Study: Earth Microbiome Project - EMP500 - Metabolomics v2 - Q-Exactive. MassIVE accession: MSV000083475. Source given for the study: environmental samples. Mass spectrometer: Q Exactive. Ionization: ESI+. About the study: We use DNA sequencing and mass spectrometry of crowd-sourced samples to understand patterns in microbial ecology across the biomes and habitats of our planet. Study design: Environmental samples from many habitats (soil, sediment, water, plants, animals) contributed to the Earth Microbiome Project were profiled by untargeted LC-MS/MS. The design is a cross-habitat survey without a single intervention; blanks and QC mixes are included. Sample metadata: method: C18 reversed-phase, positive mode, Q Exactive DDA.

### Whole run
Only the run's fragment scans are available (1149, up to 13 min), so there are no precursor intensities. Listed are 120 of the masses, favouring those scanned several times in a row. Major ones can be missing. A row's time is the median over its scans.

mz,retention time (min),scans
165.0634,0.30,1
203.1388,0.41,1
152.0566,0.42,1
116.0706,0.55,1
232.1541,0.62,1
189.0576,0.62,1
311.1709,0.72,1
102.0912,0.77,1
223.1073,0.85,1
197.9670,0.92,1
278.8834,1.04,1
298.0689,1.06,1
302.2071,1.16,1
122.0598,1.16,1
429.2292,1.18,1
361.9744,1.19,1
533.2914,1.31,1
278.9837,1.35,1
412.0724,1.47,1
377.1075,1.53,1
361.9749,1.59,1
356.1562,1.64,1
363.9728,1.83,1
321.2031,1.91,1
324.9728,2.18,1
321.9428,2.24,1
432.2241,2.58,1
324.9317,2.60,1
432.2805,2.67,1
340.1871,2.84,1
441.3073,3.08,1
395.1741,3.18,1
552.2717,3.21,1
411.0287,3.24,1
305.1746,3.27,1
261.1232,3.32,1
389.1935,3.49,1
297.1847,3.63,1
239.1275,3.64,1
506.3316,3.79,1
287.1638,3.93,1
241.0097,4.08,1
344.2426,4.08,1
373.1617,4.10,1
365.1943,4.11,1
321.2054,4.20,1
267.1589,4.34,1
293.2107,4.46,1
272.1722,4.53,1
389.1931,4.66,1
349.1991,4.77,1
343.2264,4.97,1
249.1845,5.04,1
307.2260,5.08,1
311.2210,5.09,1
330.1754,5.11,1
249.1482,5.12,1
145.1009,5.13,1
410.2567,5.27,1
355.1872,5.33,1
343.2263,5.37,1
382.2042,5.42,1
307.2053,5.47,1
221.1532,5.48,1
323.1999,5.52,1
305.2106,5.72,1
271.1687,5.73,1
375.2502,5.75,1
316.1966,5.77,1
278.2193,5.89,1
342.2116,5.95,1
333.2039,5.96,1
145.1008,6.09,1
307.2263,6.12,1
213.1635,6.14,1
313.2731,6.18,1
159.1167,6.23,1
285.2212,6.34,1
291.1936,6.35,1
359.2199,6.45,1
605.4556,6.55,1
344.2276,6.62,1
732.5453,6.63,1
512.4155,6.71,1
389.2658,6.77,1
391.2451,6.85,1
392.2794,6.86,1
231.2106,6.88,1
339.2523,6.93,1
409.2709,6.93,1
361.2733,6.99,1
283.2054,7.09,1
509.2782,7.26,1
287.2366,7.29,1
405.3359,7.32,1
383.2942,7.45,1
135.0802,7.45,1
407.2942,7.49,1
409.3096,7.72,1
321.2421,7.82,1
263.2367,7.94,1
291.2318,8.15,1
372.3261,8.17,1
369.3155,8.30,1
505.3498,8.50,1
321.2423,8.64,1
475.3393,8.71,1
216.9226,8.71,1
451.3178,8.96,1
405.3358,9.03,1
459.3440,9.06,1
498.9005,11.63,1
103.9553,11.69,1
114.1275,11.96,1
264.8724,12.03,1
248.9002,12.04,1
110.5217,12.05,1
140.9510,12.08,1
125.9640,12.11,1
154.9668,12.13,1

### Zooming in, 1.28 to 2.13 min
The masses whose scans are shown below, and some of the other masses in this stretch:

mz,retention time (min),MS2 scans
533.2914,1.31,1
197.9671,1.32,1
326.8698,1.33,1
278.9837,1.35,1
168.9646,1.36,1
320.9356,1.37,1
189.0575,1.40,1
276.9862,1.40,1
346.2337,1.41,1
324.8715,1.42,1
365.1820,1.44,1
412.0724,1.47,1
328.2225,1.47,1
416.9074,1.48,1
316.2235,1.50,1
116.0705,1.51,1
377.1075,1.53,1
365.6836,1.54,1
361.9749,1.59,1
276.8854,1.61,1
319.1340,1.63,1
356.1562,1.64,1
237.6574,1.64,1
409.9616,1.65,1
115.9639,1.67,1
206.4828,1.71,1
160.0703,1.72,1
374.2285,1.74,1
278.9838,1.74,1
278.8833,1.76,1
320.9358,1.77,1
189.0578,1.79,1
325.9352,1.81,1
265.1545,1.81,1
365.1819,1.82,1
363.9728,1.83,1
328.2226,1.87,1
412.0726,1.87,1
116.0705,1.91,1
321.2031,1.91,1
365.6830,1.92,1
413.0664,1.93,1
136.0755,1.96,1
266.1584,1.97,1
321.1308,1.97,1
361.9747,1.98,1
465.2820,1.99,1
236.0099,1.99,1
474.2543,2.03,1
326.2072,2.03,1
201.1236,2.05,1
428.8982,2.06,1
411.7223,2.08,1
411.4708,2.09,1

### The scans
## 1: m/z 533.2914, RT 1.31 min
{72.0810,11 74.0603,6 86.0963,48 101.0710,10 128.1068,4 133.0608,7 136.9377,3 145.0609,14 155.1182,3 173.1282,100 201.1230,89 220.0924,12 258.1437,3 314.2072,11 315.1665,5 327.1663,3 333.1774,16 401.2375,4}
Small ions: 173.1282 C8H17N2O2+, 145.0609 C5H9N2O3+, 101.0710 C4H9N2O+, 86.0963 C5H12N+, 74.0603 C3H8NO+, 72.0810 C4H10N+. Possible markers: 86.0963 (leucine or isoleucine immonium).

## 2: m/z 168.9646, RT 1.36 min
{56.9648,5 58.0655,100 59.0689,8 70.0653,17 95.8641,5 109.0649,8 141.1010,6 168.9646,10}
No annotation.

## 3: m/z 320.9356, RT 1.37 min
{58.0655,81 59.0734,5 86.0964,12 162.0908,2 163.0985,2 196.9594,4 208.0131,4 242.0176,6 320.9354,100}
Ion C9H10BrN2O2S2+; neutral C9H9BrN2O2S2, RDBE 6; structure open.
Peak formulas, by exact mass:
  58.0655 = C3H8N+
  196.9594 = C8H6BrO+
  320.9354 = C9H10BrN2O2S2+ precursor

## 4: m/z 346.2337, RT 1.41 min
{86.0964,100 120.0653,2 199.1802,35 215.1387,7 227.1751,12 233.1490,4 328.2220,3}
Likely formula C16H31N3O5 ([M+H]+, ion C16H32N3O5+). (p = 1.00).
Peak formulas, by exact mass:
  86.0964 = C5H12N+
  199.1802 = C11H23N2O+
  215.1387 = C10H19N2O3+
  227.1751 = C12H23N2O2+
  233.1490 = C10H21N2O4+

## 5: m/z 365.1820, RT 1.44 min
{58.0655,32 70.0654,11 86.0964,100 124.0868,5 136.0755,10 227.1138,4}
Small ions: 136.0755 C8H10NO+, 86.0964 C5H12N+, 70.0654 C4H8N+, 58.0655 C3H8N+. Possible markers: 86.0964 (leucine or isoleucine immonium). Candidate ion formulas, none certain: C17H25N4O5+, score 0.40.

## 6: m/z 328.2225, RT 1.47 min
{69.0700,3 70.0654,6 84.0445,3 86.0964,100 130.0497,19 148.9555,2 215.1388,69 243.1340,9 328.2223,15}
Appears at about the same time as scan 4, and the two masses fit one molecule, C16H31N3O5, as [M+H]+ there and [M+H-H2O]+ here. So this ion is probably C16H30N3O4+.
Peak formulas, by exact mass:
  70.0654 = C4H8N+
  86.0964 = C5H12N+
  130.0497 = C5H8NO3+
  215.1388 = C10H19N2O3+
  243.1340 = C11H19N2O4+ (loss of C5H11N)
  328.2223 = C16H30N3O4+ precursor

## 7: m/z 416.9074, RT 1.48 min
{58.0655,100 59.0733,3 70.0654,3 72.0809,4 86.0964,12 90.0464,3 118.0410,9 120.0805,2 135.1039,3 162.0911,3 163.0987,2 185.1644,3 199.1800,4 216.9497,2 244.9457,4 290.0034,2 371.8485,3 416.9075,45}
Small ions: 86.0964 C5H12N+, 58.0655 C3H8N+.

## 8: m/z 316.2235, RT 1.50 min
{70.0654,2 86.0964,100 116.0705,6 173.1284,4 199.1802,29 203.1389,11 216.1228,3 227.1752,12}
Likely formula C15H29N3O4 ([M+H]+, ion C15H30N3O4+). (p = 0.99). Likely class: Polypeptides.
Possible structures for C15H29N3O4 [M+H]+ (probability):
  Ile-Ile-Ala, CCC(C)C(N)C(=O)NC(C(=O)NC(C)C(=O)O)C(C)CC, p=0.09
  Leu-Leu-Ala, CC(C)CC(N)C(=O)NC(CC(C)C)C(=O)NC(C)C(=O)O, p=0.06
  Ile-Leu-Ala, CCC(C)C(N)C(=O)NC(CC(C)C)C(=O)NC(C)C(=O)O, p=0.06
  Leu-Ile-Ala, CCC(C)C(NC(=O)C(N)CC(C)C)C(=O)NC(C)C(=O)O, p=0.05
  none of these, p=0.74
Peak formulas, by exact mass:
  86.0964 = C5H12N+
  116.0705 = C5H10NO2+
  173.1284 = C8H17N2O2+
  199.1802 = C11H23N2O+
  203.1389 = C9H19N2O3+
  227.1752 = C12H23N2O2+ (loss of C3H7NO2)

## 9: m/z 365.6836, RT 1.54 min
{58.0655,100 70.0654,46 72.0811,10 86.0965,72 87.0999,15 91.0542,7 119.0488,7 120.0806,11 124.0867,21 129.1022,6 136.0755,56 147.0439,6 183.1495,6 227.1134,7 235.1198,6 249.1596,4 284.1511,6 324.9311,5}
Small ions: 136.0755 C8H10NO+, 129.1022 C6H13N2O+, 124.0867 C6H10N3+, 120.0806 C8H10N+, 91.0542 C7H7+, 86.0965 C5H12N+, 72.0811 C4H10N+, 70.0654 C4H8N+, 58.0655 C3H8N+. Possible markers: 136.0755 (tyrosine immonium), 86.0965 (leucine or isoleucine immonium), 70.0654 (proline immonium).

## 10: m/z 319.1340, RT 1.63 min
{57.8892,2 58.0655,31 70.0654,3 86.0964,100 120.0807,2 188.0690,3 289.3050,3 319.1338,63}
Small ions: 86.0964 C5H12N+, 58.0655 C3H8N+. Possible markers: 86.0964 (leucine or isoleucine immonium).

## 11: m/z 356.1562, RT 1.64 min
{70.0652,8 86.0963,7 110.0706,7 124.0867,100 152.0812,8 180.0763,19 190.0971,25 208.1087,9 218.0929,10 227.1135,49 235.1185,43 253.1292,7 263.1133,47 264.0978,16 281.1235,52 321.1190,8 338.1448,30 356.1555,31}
Likely formula C14H21N5O6 ([M+H]+, ion C14H22N5O6+). (p = 0.99).
Possible structures for C14H21N5O6 [M+H]+ (probability):
  Cn1cnc(CC(NC(=O)C(N)CCC(=O)O)C(=O)NCC(=O)O)c1 (in silico), p=0.18
  none of these, p=0.82
Peak formulas, by exact mass:
  70.0652 = C4H8N+
  86.0963 = C5H12N+
  110.0706 = C5H8N3+
  124.0867 = C6H10N3+
  152.0812 = C7H10N3O+
  180.0763 = C8H10N3O2+
  190.0971 = C10H12N3O+
  218.0929 = C11H12N3O2+
  227.1135 = C9H15N4O3+
  235.1185 = C11H15N4O2+
  253.1292 = C11H17N4O3+
  263.1133 = C12H15N4O3+ (loss of C2H7NO3)
  264.0978 = C12H14N3O4+ (loss of C2H8N2O2)
  281.1235 = C12H17N4O4+ (loss of C2H5NO2)
  321.1190 = C14H17N4O5+ (loss of H2O + NH3)
  338.1448 = C14H20N5O5+ (loss of H2O)
  356.1555 = C14H22N5O6+ precursor

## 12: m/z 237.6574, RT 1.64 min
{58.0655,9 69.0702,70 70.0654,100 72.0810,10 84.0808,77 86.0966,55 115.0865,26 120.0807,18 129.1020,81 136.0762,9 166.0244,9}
Unknown.

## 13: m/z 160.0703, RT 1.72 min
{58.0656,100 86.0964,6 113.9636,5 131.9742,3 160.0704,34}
Small ions: 58.0656 C3H8N+.

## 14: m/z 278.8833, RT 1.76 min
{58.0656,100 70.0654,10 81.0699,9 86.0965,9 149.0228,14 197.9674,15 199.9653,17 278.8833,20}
Small ions: 70.0654 C4H8N+, 58.0656 C3H8N+.

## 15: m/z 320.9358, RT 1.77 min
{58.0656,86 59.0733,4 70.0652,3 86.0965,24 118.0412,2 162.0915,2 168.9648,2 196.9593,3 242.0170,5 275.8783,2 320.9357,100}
Level 4: C9H9BrN2O2S2 | [M+H]+.
Peak formulas, by exact mass:
  58.0656 = C3H8N+
  320.9357 = C9H10BrN2O2S2+ precursor

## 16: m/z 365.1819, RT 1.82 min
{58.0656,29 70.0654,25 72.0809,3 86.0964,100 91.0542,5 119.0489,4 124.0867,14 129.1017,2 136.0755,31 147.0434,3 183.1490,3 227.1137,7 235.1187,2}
Small ions: 136.0755 C8H10NO+, 124.0867 C6H10N3+, 91.0542 C7H7+, 86.0964 C5H12N+, 70.0654 C4H8N+, 58.0656 C3H8N+. Possible markers: 136.0755 (tyrosine immonium), 86.0964 (leucine or isoleucine immonium), 70.0654 (proline immonium). Candidate ion formulas, none certain: C17H25N4O5+, score 0.18.

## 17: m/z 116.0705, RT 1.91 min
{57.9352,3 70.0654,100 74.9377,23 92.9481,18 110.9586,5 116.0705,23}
Ion formula C5H10NO2+; adduct and structure open. May be an in-source fragment. (p = 0.99).
Peak formulas, by exact mass:
  70.0654 = C4H8N+ (loss of CH2O2)
  116.0705 = C5H10NO2+ precursor

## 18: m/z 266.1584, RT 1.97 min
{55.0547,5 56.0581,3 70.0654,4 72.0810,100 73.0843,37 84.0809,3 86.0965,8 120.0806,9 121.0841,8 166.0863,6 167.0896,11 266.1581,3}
Ion formula probably C14H21N2O3+. What was isolated is the M+1 isotope of that ion. (p = 0.54)

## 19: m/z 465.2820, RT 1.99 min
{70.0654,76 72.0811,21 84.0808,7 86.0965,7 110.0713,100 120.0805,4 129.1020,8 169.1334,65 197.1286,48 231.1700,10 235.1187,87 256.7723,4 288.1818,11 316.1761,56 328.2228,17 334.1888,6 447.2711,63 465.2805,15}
Likely formula C22H36N6O5 ([M+H]+, ion C22H37N6O5+). (p = 0.95).
Peak formulas, by exact mass:
  70.0654 = C4H8N+
  72.0811 = C4H10N+
  84.0808 = C5H10N+
  86.0965 = C5H12N+
  110.0713 = C5H8N3+
  129.1020 = C6H13N2O+
  169.1334 = C9H17N2O+
  197.1286 = C10H17N2O2+
  231.1700 = C11H23N2O3+
  235.1187 = C11H15N4O2+
  288.1818 = C15H22N5O+
  316.1761 = C16H22N5O2+
  328.2228 = C16H30N3O4+
  447.2711 = C22H35N6O4+ (loss of H2O)
  465.2805 = C22H37N6O5+ precursor

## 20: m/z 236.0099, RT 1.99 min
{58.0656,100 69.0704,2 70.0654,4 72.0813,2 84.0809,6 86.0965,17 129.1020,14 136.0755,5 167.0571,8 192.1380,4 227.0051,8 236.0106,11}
No confident match or formula.

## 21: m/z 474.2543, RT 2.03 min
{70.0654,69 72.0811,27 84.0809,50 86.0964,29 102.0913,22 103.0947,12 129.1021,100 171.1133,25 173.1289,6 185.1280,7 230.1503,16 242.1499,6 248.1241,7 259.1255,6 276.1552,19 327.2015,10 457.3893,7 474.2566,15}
Small ions: 129.1021 C6H13N2O+, 102.0913 C5H12NO+, 86.0964 C5H12N+, 84.0809 C5H10N+, 72.0811 C4H10N+, 70.0654 C4H8N+. Possible markers: 86.0964 (leucine or isoleucine immonium), 84.0809 (lysine or pipecolate immonium), 70.0654 (proline immonium).

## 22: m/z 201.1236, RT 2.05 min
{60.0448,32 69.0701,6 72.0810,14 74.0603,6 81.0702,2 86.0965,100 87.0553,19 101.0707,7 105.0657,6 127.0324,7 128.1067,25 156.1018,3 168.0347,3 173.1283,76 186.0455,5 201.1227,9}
Likely formula C9H16N2O3 ([M+H]+, ion C9H17N2O3+). (p = 0.87).
Possible structures for C9H16N2O3 [M+H]+ (probability):
  Cyclo-(Ile-Ser), CCC(C)C1NC(=O)C(CO)NC1=O, p=0.23
  CC(C)CC1N=C(O)C(CO)N=C1O, p=0.19
  none of these, p=0.58
Peak formulas, by exact mass:
  60.0448 = C2H6NO+
  69.0701 = C5H9+
  72.0810 = C4H10N+
  74.0603 = C3H8NO+
  86.0965 = C5H12N+
  87.0553 = C3H7N2O+
  101.0707 = C4H9N2O+
  105.0657 = C3H9N2O2+ (loss of C6H8O)
  128.1067 = C7H14NO+ (loss of C2H3NO2)
  173.1283 = C8H17N2O2+ (loss of CO)
  201.1227 = C9H17N2O3+ precursor

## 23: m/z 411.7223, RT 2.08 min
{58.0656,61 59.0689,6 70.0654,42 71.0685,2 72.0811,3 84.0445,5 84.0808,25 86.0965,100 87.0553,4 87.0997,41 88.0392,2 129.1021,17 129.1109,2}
Small ions: 129.1021 C6H13N2O+, 86.0965 C5H12N+, 84.0808 C5H10N+, 70.0654 C4H8N+, 58.0656 C3H8N+. Possible markers: 86.0965 (leucine or isoleucine immonium), 84.0808 (lysine or pipecolate immonium), 70.0654 (proline immonium).

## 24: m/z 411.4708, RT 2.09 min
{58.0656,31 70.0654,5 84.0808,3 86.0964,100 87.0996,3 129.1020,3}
Small ions: 86.0964 C5H12N+, 70.0654 C4H8N+, 58.0656 C3H8N+. Possible markers: 86.0964 (leucine or isoleucine immonium).

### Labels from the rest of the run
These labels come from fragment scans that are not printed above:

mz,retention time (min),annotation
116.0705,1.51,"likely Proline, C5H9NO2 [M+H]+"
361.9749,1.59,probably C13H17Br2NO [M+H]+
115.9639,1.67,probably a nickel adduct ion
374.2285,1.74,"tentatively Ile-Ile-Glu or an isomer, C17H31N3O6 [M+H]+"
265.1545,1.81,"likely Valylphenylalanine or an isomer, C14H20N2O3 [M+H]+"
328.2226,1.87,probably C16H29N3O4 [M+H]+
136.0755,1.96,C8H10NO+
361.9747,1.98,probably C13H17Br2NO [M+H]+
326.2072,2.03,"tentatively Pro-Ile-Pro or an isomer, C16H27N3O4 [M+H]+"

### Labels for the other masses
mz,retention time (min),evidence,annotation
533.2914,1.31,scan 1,unassigned
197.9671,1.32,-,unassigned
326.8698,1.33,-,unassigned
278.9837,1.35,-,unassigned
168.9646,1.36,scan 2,unassigned
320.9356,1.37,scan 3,C9H10BrN2O2S2+
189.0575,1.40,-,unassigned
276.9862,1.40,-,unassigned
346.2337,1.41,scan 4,probably C16H31N3O5 [M+H]+
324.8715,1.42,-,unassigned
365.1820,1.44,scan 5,unassigned
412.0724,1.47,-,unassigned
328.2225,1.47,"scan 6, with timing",probably [M+H-H2O]+ of the molecule that gives 346.2337 (C16H31N3O5)
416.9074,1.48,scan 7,unassigned
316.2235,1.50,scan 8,probably C15H29N3O4 [M+H]+
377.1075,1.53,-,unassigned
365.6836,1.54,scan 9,unassigned
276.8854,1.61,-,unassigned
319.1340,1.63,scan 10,unassigned
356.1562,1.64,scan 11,probably C14H21N5O6 [M+H]+
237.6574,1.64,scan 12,unassigned
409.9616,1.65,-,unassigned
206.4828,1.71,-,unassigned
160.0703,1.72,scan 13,unassigned
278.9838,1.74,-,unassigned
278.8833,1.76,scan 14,unassigned
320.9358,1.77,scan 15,probably C9H9BrN2O2S2 [M+H]+
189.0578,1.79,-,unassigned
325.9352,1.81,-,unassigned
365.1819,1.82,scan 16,unassigned
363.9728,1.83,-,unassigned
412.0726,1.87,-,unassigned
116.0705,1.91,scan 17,C5H10NO2+
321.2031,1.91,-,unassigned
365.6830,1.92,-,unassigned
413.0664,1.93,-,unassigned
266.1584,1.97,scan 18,perhaps an isotope peak of C14H21N2O3+
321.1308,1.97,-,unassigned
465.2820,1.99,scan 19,probably C22H36N6O5 [M+H]+
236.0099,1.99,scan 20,unassigned
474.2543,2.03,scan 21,unassigned
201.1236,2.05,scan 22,probably C9H16N2O3 [M+H]+
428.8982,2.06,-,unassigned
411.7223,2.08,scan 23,unassigned
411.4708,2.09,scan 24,unassigned

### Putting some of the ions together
- At 1.41 min, 2 masses probably come from one molecule, C16H31N3O5: 346.2337 [M+H]+ and 328.2225 [M+H-H2O]+.